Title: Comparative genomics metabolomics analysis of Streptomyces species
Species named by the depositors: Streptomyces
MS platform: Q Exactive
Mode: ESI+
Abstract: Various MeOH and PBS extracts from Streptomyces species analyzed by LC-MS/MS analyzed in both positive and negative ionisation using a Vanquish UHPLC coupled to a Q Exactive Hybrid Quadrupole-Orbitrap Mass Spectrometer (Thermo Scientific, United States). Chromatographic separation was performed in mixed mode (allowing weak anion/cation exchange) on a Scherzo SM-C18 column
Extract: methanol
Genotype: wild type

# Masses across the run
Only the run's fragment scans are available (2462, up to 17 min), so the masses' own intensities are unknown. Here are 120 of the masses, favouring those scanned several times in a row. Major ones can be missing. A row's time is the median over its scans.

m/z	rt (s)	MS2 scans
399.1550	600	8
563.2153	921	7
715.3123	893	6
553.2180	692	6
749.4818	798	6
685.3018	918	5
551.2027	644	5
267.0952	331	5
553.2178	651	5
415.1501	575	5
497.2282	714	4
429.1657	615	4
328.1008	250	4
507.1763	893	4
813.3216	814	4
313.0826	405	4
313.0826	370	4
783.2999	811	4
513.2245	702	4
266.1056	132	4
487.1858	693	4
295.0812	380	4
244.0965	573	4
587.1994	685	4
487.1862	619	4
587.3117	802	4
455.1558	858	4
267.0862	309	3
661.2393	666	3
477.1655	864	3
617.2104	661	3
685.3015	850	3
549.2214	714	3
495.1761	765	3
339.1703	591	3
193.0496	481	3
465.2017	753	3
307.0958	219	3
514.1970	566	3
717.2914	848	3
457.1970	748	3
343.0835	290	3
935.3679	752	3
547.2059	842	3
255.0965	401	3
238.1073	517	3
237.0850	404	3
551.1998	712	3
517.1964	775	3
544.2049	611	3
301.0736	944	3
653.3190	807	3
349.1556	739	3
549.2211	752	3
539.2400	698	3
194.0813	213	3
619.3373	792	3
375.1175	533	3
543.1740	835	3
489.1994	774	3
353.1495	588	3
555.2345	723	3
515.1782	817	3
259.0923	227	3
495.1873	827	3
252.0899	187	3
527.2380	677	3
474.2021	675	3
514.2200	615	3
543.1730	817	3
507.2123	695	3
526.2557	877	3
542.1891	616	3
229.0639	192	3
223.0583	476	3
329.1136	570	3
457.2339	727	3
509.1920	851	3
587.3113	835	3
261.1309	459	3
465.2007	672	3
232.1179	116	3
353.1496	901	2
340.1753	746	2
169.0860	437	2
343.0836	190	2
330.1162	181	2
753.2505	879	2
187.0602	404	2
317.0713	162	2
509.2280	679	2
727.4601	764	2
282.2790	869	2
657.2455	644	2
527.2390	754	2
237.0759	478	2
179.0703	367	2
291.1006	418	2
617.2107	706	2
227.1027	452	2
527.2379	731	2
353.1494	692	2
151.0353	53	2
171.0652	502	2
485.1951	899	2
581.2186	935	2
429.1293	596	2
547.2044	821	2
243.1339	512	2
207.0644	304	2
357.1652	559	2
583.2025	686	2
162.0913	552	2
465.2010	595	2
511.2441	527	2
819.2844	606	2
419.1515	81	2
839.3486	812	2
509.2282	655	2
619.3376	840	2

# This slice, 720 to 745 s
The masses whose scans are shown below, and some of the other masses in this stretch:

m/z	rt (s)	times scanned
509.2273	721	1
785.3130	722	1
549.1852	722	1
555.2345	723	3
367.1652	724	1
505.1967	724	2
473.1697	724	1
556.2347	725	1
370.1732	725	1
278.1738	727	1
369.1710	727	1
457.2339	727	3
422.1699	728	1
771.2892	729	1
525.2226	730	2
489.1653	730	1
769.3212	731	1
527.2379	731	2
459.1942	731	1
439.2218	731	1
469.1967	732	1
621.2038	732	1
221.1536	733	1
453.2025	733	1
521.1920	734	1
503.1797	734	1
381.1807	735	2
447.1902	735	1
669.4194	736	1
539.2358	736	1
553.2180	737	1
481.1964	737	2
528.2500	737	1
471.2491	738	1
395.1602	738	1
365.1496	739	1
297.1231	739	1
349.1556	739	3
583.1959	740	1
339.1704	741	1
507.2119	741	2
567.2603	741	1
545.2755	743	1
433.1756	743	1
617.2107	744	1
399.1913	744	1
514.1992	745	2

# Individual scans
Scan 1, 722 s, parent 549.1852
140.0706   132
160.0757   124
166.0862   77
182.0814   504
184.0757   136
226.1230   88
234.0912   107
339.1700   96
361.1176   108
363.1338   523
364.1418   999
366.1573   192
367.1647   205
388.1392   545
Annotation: By mass alone: 160.0757 C10H10NO+, 140.0706 C7H10NO2+. Formula: undetermined. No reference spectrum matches.

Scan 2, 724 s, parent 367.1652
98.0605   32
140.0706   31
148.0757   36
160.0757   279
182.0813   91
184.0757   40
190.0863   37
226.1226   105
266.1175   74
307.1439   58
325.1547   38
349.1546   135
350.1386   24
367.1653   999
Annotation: The ion is C21H23N2O4+.
Peak formulas, by exact mass:
- m/z 367.1653 C21H23N2O4+ precursor
- m/z 350.1386 C21H20NO4+ (loss of NH3)
- m/z 349.1546 C21H21N2O3+ (loss of H2O)
- m/z 325.1547 C19H21N2O3+ (loss of C2H2O)
- m/z 307.1439 C19H19N2O2+ (loss of C2H4O2)
- m/z 266.1175 C17H16NO2+ (loss of C4H7NO2)
- m/z 226.1226 C15H16NO+ (loss of C6H7NO3)
- m/z 190.0863 C11H12NO2+ (loss of C10H11NO2)
- m/z 184.0757 C12H10NO+ (loss of C9H13NO3)
- m/z 182.0813 C9H12NO3+ (loss of C12H11NO)
- m/z 160.0757 C10H10NO+
- m/z 148.0757 C9H10NO+
- m/z 140.0706 C7H10NO2+
- m/z 98.0605 C5H8NO+

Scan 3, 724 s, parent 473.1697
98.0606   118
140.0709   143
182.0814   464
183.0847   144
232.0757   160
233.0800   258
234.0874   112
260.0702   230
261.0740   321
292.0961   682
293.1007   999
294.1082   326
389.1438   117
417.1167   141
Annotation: By mass alone: 140.0709 C7H10NO2+, 98.0606 C5H8NO+. Formula: undetermined. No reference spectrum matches.

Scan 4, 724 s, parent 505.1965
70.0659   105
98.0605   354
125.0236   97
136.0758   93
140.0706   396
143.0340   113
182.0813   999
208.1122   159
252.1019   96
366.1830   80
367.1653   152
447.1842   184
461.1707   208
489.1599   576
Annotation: By mass alone: 143.0340 C6H7O4+, 140.0706 C7H10NO2+, 136.0758 C8H10NO+, 125.0236 C6H5O3+, 98.0605 C5H8NO+. Formula: undetermined. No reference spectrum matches.

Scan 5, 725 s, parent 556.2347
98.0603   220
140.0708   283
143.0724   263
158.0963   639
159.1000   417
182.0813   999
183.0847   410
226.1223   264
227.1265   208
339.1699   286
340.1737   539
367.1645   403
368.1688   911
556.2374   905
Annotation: By mass alone: 158.0963 C11H12N+, 140.0708 C7H10NO2+, 98.0603 C5H8NO+. Formula: undetermined. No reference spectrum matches.

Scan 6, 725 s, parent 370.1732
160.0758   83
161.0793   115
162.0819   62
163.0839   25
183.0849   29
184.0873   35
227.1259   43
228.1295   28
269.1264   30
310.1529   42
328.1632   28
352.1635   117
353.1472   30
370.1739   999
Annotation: Precursor loses NH3 to 353.1472, H2O to 352.1635, C2H2O to 328.1632, C2H4O2 to 310.1529. By mass alone: 160.0758 C10H10NO+. Formula: undetermined. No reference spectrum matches.

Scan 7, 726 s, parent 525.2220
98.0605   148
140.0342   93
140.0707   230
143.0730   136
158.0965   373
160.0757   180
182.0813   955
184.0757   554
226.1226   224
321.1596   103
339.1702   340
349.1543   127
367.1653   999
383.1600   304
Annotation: By mass alone: 160.0757 C10H10NO+, 158.0965 C11H12N+, 140.0707 C7H10NO2+, 140.0342 C6H6NO3+, 98.0605 C5H8NO+. Formula: undetermined. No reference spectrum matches.

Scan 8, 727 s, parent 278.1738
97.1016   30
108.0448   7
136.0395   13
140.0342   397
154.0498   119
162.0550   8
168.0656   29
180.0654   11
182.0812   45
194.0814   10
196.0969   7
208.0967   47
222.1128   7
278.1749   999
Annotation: [M+H]+ of C16H23NO3; best candidate, uncertain: CC1CC(C)C2c3c(ccn(O)c3=O)OC(C)C2(C)C1.
Peak formulas, by exact mass:
- m/z 278.1749 C16H24NO3+ precursor
- m/z 208.0967 C11H14NO3+ (loss of C5H10)
- m/z 182.0812 C9H12NO3+ (loss of C7H12)
- m/z 168.0656 C8H10NO3+ (loss of C8H14)
- m/z 154.0498 C7H8NO3+ (loss of C9H16)
- m/z 140.0342 C6H6NO3+ (loss of C10H18)
- m/z 97.1016 C7H13+ (loss of C9H11NO3)
Candidates for C16H23NO3 [M+H]+, with the chance of each:
- 0.54 CC1CC(C)C2c3c(ccn(O)c3=O)OC(C)C2(C)C1
- 0.10 C=CCC1CC(C)CC(C)C1c1c(O)ccn(O)c1=O
- 0.09 Cordypyridone B, C=CC1(C)CC(C)CC(C)C1c1c(O)ccn(O)c1=O
- 0.09 Hypocrellutin A, CC1CC(C)C2c3c(ccn(O)c3=O)OC(C)(C1)C2C
- 0.04 Methyl pyridoxatin, C=CC1CC(C)CC(C)C1c1c(O)ccn(OC)c1=O
- 0.14 other

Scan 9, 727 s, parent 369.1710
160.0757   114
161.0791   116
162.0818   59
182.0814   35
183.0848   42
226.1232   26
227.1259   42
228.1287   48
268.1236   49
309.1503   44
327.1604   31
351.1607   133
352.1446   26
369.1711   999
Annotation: Precursor loses NH3 to 352.1446, H2O to 351.1607, C2H2O to 327.1604, C2H4O2 to 309.1503. By mass alone: 160.0757 C10H10NO+. Formula: undetermined. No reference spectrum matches.

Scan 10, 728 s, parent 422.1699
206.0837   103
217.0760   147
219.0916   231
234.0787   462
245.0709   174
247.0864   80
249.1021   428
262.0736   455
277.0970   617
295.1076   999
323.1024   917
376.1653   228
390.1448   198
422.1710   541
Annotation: Precursor loses CH4O to 390.1448, CH2O2 to 376.1653, C8H13NO5 to 219.0916. Formula: undetermined. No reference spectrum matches.

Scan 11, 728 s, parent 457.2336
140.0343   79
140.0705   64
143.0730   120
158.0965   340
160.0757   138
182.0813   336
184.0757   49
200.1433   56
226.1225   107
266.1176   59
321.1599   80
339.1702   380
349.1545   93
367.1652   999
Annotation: Formula candidates: C25H33N2O6+ 0.71. The first would be C25H32N2O6 as [M+H]+. Under C25H33N2O6+: assigned ions: 367.1652 C21H23N2O4+, 339.1702 C20H23N2O3+, 321.1599 C20H21N2O2+, 266.1176 C17H16NO2+, 226.1225 C15H16NO+, 200.1433 C14H18N+, 184.0757 C12H10NO+, 182.0813 C9H12NO3+, 160.0757 C10H10NO+, 158.0965 C11H12N+, 140.0705 C7H10NO2+, 140.0343 C6H6NO3+. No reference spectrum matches.

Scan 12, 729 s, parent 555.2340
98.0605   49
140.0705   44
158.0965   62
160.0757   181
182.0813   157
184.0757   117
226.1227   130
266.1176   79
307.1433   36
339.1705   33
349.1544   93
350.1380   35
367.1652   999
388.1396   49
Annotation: By mass alone: 160.0757 C10H10NO+, 158.0965 C11H12N+. Formula: undetermined. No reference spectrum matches.

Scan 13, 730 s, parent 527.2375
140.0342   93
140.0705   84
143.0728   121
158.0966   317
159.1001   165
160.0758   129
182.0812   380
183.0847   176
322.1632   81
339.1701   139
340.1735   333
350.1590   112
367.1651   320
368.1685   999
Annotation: By mass alone: 160.0758 C10H10NO+, 158.0966 C11H12N+, 140.0705 C7H10NO2+, 140.0342 C6H6NO3+. Formula: undetermined. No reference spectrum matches.

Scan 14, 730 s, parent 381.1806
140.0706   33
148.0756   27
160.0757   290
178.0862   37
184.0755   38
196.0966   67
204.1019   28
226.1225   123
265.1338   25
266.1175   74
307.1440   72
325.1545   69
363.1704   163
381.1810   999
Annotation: C22H25N2O4+; most likely C22H24N2O4 as [M+H]+. No structure assigned.
Peak formulas, by exact mass:
- m/z 381.1810 C22H25N2O4+ precursor
- m/z 363.1704 C22H23N2O3+ (loss of H2O)
- m/z 325.1545 C19H21N2O3+ (loss of C3H4O)
- m/z 307.1440 C19H19N2O2+ (loss of C3H6O2)
- m/z 266.1175 C17H16NO2+ (loss of C5H9NO2)
- m/z 265.1338 C17H17N2O+ (loss of C5H8O3)
- m/z 226.1225 C15H16NO+ (loss of C7H9NO3)
- m/z 204.1019 C12H14NO2+ (loss of C10H11NO2)
- m/z 196.0966 C10H14NO3+ (loss of C12H11NO)
- m/z 184.0755 C12H10NO+ (loss of C10H15NO3)
- m/z 178.0862 C10H12NO2+
- m/z 160.0757 C10H10NO+
- m/z 148.0756 C9H10NO+
- m/z 140.0706 C7H10NO2+

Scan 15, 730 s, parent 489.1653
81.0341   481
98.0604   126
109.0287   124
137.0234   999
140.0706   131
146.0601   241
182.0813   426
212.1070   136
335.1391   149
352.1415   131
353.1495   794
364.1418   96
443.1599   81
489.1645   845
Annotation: Formula only (level 4): ion C27H25N2O7+; adduct uncertain.
Peak formulas, by exact mass:
- m/z 489.1645 C27H25N2O7+ precursor
- m/z 443.1599 C26H23N2O5+ (loss of CH2O2)
- m/z 353.1495 C20H21N2O4+ (loss of C7H4O3)
- m/z 335.1391 C20H19N2O3+ (loss of C7H6O4)
- m/z 212.1070 C14H14NO+
- m/z 182.0813 C9H12NO3+
- m/z 146.0601 C9H8NO+
- m/z 140.0706 C7H10NO2+
- m/z 137.0234 C7H5O3+
- m/z 109.0287 C6H5O2+
- m/z 98.0604 C5H8NO+
- m/z 81.0341 C5H5O+

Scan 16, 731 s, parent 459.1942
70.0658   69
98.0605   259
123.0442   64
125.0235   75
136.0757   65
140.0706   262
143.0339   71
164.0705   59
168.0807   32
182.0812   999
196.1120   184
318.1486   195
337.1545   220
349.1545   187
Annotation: By mass alone: 143.0339 C6H7O4+, 140.0706 C7H10NO2+, 136.0757 C8H10NO+, 125.0235 C6H5O3+, 123.0442 C7H7O2+, 98.0605 C5H8NO+. Formula candidates: C24H31N2O5S+ 0.14. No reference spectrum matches.

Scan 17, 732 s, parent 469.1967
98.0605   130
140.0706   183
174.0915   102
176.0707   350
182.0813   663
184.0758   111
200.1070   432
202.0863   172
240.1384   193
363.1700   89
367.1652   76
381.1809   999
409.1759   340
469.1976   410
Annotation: Tentative composition C25H29N2O7+.
Peak formulas, by exact mass:
- m/z 469.1976 C25H29N2O7+ precursor
- m/z 409.1759 C23H25N2O5+ (loss of C2H4O2)
- m/z 381.1809 C22H25N2O4+ (loss of C3H4O3)
- m/z 367.1652 C21H23N2O4+ (loss of C4H6O3)
- m/z 363.1700 C22H23N2O3+ (loss of C3H6O4)
- m/z 240.1384 C16H18NO+
- m/z 202.0863 C12H12NO2+
- m/z 200.1070 C13H14NO+
- m/z 184.0758 C12H10NO+
- m/z 182.0813 C9H12NO3+
- m/z 176.0707 C10H10NO2+
- m/z 174.0915 C11H12NO+
- m/z 140.0706 C7H10NO2+
- m/z 98.0605 C5H8NO+

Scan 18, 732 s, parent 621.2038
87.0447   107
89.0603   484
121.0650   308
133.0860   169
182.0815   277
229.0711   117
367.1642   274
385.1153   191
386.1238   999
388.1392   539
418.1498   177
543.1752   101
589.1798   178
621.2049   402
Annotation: Precursor loses CH4O to 589.1798. By mass alone: 133.0860 C6H13O3+, 121.0650 C8H9O+, 89.0603 C4H9O2+, 87.0447 C4H7O2+. Formula candidates: C27H33N4O13+ 0.08. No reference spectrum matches.

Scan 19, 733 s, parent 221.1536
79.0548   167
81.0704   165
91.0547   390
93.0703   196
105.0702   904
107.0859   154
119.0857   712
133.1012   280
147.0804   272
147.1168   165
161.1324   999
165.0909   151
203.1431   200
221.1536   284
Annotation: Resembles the [M+H-H2O]+ spectrum of Dihydrojasmonic Acid (CCCCCC1C(=O)CCC1CC(=O)O, m/z 195.1380); the precursor differs by +C2H2. Ion formula C14H21O2+. Most simply C2H2 more (two carbons and a double bond), position undetermined. The link is tentative.
Peak formulas, by exact mass:
- m/z 221.1536 C14H21O2+ precursor
- m/z 203.1431 C14H19O+ (loss of H2O)
- m/z 165.0909 C10H13O2+ (loss of C4H8)
- m/z 161.1324 C12H17+ (loss of C2H4O2)
- m/z 147.1168 C11H15+ (loss of C3H6O2)
- m/z 147.0804 C10H11O+ (loss of C4H10O)
- m/z 133.1012 C10H13+ (loss of C4H8O2)
- m/z 119.0857 C9H11+ (loss of C5H10O2)
- m/z 107.0859 C8H11+ (loss of C6H10O2)
- m/z 105.0702 C8H9+ (loss of C6H12O2)
- m/z 93.0703 C7H9+ (loss of C7H12O2)
- m/z 91.0547 C7H7+ (loss of C7H14O2)
- m/z 81.0704 C6H9+ (loss of C8H12O2)
- m/z 79.0548 C6H7+ (loss of C8H14O2)

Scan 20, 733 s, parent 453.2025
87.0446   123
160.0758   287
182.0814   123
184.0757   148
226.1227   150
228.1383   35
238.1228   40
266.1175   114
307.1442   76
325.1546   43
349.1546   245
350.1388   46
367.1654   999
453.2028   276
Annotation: By mass alone: 160.0758 C10H10NO+, 87.0446 C4H7O2+. Formula candidates: C25H29N2O6+ 0.36. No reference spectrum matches.

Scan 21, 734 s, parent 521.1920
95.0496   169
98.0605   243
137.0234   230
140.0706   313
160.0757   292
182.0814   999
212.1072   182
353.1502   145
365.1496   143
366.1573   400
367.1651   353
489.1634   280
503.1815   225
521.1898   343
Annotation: Formula C28H28N2O8 ([M+H]+), rings plus double bonds: 16. No structure assigned.
Peak formulas, by exact mass:
- m/z 521.1898 C28H29N2O8+ precursor
- m/z 503.1815 C28H27N2O7+ (loss of H2O)
- m/z 367.1651 C21H23N2O4+ (loss of C7H6O4)
- m/z 366.1573 C21H22N2O4+•
- m/z 365.1496 C21H21N2O4+ (loss of C7H8O4)
- m/z 353.1502 C20H21N2O4+ (loss of C8H8O4)
- m/z 212.1072 C14H14NO+
- m/z 182.0814 C9H12NO3+
- m/z 160.0757 C10H10NO+
- m/z 140.0706 C7H10NO2+
- m/z 137.0234 C7H5O3+
- m/z 98.0605 C5H8NO+
- m/z 95.0496 C6H7O+

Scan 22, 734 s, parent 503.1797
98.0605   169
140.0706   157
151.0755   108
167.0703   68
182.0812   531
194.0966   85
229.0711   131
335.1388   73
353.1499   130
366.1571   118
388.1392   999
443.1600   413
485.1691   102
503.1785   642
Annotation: Appears at about the same time as scan 21, and together they fit one molecule, C28H28N2O8, as [M+H]+ there and [M+H-H2O]+ here. Going by this scan only: Tentative composition C26H28N2NaO7+. Another ion of the same compound would help confirm this.
Peak formulas, by exact mass:
- m/z 503.1785 C26H28N2NaO7+ precursor
- m/z 485.1691 C26H26N2NaO6+ (loss of H2O)
- m/z 388.1392 C20H22NO7+ (loss of C6H6NNa)
- m/z 353.1499 C20H21N2O4+ (loss of C6H7NaO3)
- m/z 335.1388 C20H19N2O3+ (loss of C6H9NaO4)
- m/z 229.0711 C10H13O6+
- m/z 194.0966 C14H12N+
- m/z 182.0812 C9H12NO3+
- m/z 167.0703 C9H11O3+
- m/z 151.0755 C9H11O2+
- m/z 140.0706 C7H10NO2+
- m/z 98.0605 C5H8NO+

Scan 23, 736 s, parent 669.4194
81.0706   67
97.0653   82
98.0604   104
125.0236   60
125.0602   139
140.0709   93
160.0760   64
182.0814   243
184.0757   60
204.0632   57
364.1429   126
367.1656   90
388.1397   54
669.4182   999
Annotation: By mass alone: 140.0709 C7H10NO2+, 125.0602 C7H9O2+, 125.0236 C6H5O3+, 98.0604 C5H8NO+, 97.0653 C6H9O+. Formula: undetermined. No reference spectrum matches.

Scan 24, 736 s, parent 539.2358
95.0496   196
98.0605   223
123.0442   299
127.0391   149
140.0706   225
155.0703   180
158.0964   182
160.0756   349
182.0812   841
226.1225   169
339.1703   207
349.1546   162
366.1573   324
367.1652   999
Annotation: By mass alone: 160.0756 C10H10NO+, 158.0964 C11H12N+, 155.0703 C8H11O3+, 140.0706 C7H10NO2+, 127.0391 C6H7O3+, 123.0442 C7H7O2+, 98.0605 C5H8NO+, 95.0496 C6H7O+. Formula: undetermined. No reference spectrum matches.

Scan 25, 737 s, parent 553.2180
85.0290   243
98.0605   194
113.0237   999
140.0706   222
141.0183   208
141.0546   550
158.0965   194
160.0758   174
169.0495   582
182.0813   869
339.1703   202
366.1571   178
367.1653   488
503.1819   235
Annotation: Formula candidates: C29H33N2O9+ 0.76. The first would be C29H32N2O9 as [M+H]+. Under C29H33N2O9+: assigned product ions: 503.1819 C28H27N2O7+, 367.1653 C21H23N2O4+, 339.1703 C20H23N2O3+, 182.0813 C9H12NO3+, 169.0495 C8H9O4+, 160.0758 C10H10NO+, 158.0965 C11H12N+, 141.0546 C7H9O3+, 141.0183 C6H5O4+, 140.0706 C7H10NO2+, 113.0237 C5H5O3+, 98.0605 C5H8NO+, 85.0290 C4H5O2+. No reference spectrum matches.

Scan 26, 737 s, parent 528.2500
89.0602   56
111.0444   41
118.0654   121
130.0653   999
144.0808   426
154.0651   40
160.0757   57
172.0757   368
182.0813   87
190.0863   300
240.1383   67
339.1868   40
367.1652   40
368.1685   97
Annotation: By mass alone: 172.0757 C11H10NO+, 160.0757 C10H10NO+, 144.0808 C10H10N+, 130.0653 C9H8N+, 118.0654 C8H8N+, 89.0602 C4H9O2+. Formula: undetermined. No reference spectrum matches.

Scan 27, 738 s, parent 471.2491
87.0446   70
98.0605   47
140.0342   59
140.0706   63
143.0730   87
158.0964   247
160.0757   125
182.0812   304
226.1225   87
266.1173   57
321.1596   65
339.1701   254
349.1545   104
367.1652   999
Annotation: Formula candidates: C26H35N2O6+ 0.72. Under C26H35N2O6+: assigned product ions: 367.1652 C21H23N2O4+, 339.1701 C20H23N2O3+, 321.1596 C20H21N2O2+, 266.1173 C17H16NO2+, 226.1225 C15H16NO+, 182.0812 C9H12NO3+, 160.0757 C10H10NO+, 158.0964 C11H12N+, 140.0706 C7H10NO2+, 140.0342 C6H6NO3+, 98.0605 C5H8NO+, 87.0446 C4H7O2+. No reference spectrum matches.

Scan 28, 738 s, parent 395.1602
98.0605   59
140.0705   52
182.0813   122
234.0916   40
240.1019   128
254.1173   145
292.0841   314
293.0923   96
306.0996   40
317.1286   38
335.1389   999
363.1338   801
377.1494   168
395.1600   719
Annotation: C22H23N2O5+; most likely C22H22N2O5 as [M+H]+. No structure assigned.
Peak formulas, by exact mass:
- m/z 395.1600 C22H23N2O5+ precursor
- m/z 377.1494 C22H21N2O4+ (loss of H2O)
- m/z 363.1338 C21H19N2O4+ (loss of CH4O)
- m/z 335.1389 C20H19N2O3+ (loss of C2H4O2)
- m/z 293.0923 C17H13N2O3+ (loss of C5H10O2)
- m/z 292.0841 C17H12N2O3+•
- m/z 254.1173 C16H16NO2+ (loss of C6H7NO3)
- m/z 240.1019 C15H14NO2+ (loss of C7H9NO3)
- m/z 234.0916 C16H12NO+ (loss of C6H11NO4)
- m/z 182.0813 C9H12NO3+
- m/z 140.0705 C7H10NO2+
- m/z 98.0605 C5H8NO+

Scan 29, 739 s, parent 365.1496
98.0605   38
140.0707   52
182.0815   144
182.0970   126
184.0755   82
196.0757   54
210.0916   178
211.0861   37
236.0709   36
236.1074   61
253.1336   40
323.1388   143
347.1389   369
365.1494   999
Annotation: C21H21N2O4+; most likely C21H20N2O4 as [M+H]+. No structure assigned.
Peak formulas, by exact mass:
- m/z 365.1494 C21H21N2O4+ precursor
- m/z 347.1389 C21H19N2O3+ (loss of H2O)
- m/z 323.1388 C19H19N2O3+ (loss of C2H2O)
- m/z 253.1336 C16H17N2O+ (loss of C5H4O3)
- m/z 236.1074 C16H14NO+ (loss of C5H7NO3)
- m/z 236.0709 C15H10NO2+ (loss of C6H11NO2)
- m/z 211.0861 C13H11N2O+ (loss of C8H10O3)
- m/z 210.0916 C14H12NO+ (loss of C7H9NO3)
- m/z 196.0757 C13H10NO+ (loss of C8H11NO3)
- m/z 184.0755 C12H10NO+ (loss of C9H11NO3)
- m/z 182.0970 C13H12N+ (loss of C8H9NO4)
- m/z 182.0815 C9H12NO3+ (loss of C12H9NO)
- m/z 140.0707 C7H10NO2+
- m/z 98.0605 C5H8NO+

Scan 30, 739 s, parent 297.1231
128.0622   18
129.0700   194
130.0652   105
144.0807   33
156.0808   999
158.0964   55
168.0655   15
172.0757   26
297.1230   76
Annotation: C17H17N2O3+; most likely C17H16N2O3 as [M+H]+. No structure assigned.
Peak formulas, by exact mass:
- m/z 297.1230 C17H17N2O3+ precursor
- m/z 158.0964 C11H12N+ (loss of C6H5NO3)
- m/z 156.0808 C11H10N+ (loss of C6H7NO3)
- m/z 130.0652 C9H8N+ (loss of C8H9NO3)
- m/z 129.0700 C10H9+ (loss of C7H8N2O3)

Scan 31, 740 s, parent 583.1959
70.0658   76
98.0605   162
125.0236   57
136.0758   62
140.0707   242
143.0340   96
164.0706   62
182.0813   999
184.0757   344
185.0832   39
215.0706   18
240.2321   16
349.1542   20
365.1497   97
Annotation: By mass alone: 143.0340 C6H7O4+, 140.0707 C7H10NO2+, 136.0758 C8H10NO+, 125.0236 C6H5O3+, 98.0605 C5H8NO+. Formula candidates: C26H35N2O11S+ 0.15. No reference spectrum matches.

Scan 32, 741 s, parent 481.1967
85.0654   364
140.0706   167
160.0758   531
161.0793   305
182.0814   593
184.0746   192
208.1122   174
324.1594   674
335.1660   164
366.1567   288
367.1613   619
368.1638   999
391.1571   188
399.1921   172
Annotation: Tentative composition C26H29N2O7+. A better scan would help confirm this.
Peak formulas, by exact mass:
- m/z 399.1921 C22H27N2O5+ (loss of C4H2O2)
- m/z 324.1594 C20H22NO3+ (loss of C6H7NO4)
- m/z 208.1122 C15H14N+
- m/z 182.0814 C9H12NO3+
- m/z 160.0758 C10H10NO+
- m/z 140.0706 C7H10NO2+
- m/z 85.0654 C5H9O+

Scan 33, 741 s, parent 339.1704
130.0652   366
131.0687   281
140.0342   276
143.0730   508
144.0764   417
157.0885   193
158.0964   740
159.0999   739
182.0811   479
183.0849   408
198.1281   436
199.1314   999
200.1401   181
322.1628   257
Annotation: Tentative composition C20H23N2O3+.

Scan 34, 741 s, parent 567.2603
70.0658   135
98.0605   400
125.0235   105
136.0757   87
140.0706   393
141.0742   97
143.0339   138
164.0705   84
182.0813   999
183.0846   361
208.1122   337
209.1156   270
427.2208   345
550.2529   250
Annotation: By mass alone: 143.0339 C6H7O4+, 140.0706 C7H10NO2+, 136.0757 C8H10NO+, 125.0235 C6H5O3+, 98.0605 C5H8NO+. Formula: undetermined. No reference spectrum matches.

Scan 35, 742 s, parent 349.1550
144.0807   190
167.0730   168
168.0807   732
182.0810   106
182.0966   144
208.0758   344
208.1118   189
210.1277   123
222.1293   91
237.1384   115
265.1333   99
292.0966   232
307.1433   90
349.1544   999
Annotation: Tentative composition C21H21N2O3+. Another ion of the same compound would help confirm this.
Peak formulas, by exact mass:
- m/z 349.1544 C21H21N2O3+ precursor
- m/z 292.0966 C18H14NO3+ (loss of C3H7N)
- m/z 265.1333 C17H17N2O+ (loss of C4H4O2)
- m/z 237.1384 C16H17N2+ (loss of C5H4O3)
- m/z 210.1277 C15H16N+ (loss of C6H5NO3)
- m/z 208.1118 C15H14N+ (loss of C6H7NO3)
- m/z 208.0758 C14H10NO+ (loss of C7H11NO2)
- m/z 182.0966 C13H12N+ (loss of C8H9NO3)
- m/z 182.0810 C9H12NO3+ (loss of C12H9N)
- m/z 168.0807 C12H10N+ (loss of C9H11NO3)
- m/z 167.0730 C12H9N+•
- m/z 144.0807 C10H10N+

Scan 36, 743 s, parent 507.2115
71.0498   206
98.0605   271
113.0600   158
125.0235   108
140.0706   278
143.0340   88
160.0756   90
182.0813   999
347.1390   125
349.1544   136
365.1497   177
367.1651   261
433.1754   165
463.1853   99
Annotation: By mass alone: 160.0756 C10H10NO+, 143.0340 C6H7O4+, 140.0706 C7H10NO2+, 125.0235 C6H5O3+, 113.0600 C6H9O2+, 98.0605 C5H8NO+. Formula: undetermined. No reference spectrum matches.

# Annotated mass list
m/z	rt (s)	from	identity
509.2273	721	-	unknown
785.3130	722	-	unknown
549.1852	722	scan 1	unknown
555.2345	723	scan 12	unknown
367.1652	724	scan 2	C21H23N2O4+
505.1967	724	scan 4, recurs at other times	unknown (perhaps background, or a peak's tail)
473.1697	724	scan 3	unknown
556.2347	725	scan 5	unknown
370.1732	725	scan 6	unknown
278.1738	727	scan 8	tentatively CC1CC(C)C2c3c(ccn(O)c3=O)OC(C)C2(C)C1, C16H23NO3 [M+H]+
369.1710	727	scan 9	unknown
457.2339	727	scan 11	unknown
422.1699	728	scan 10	unknown
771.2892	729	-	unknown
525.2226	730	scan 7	unknown
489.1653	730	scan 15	C27H25N2O7+
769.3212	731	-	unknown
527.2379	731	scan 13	unknown
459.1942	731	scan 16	unknown
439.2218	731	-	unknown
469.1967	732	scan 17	tentatively C25H29N2O7+
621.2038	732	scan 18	unknown
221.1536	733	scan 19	C14H21O2+
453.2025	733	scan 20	unknown
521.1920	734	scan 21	probably C28H28N2O8 [M+H]+
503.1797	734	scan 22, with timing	tentatively C26H28N2NaO7+, though it may just be [M+H-H2O]+ of the molecule that gives 521.1920 (C28H28N2O8)
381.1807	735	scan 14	probably C22H24N2O4 [M+H]+
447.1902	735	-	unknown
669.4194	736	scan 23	unknown
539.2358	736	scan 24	unknown
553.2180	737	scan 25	unknown
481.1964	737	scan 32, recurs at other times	tentatively C26H29N2O7+ (perhaps background, or a peak's tail)
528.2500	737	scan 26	unknown
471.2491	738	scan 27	unknown
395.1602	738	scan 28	probably C22H22N2O5 [M+H]+
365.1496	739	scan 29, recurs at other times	probably C21H20N2O4 [M+H]+ (perhaps background, or a peak's tail)
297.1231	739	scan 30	probably C17H16N2O3 [M+H]+
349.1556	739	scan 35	tentatively C21H21N2O3+
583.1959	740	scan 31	unknown
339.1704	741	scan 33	tentatively C20H23N2O3+
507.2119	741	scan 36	unknown
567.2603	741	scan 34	unknown
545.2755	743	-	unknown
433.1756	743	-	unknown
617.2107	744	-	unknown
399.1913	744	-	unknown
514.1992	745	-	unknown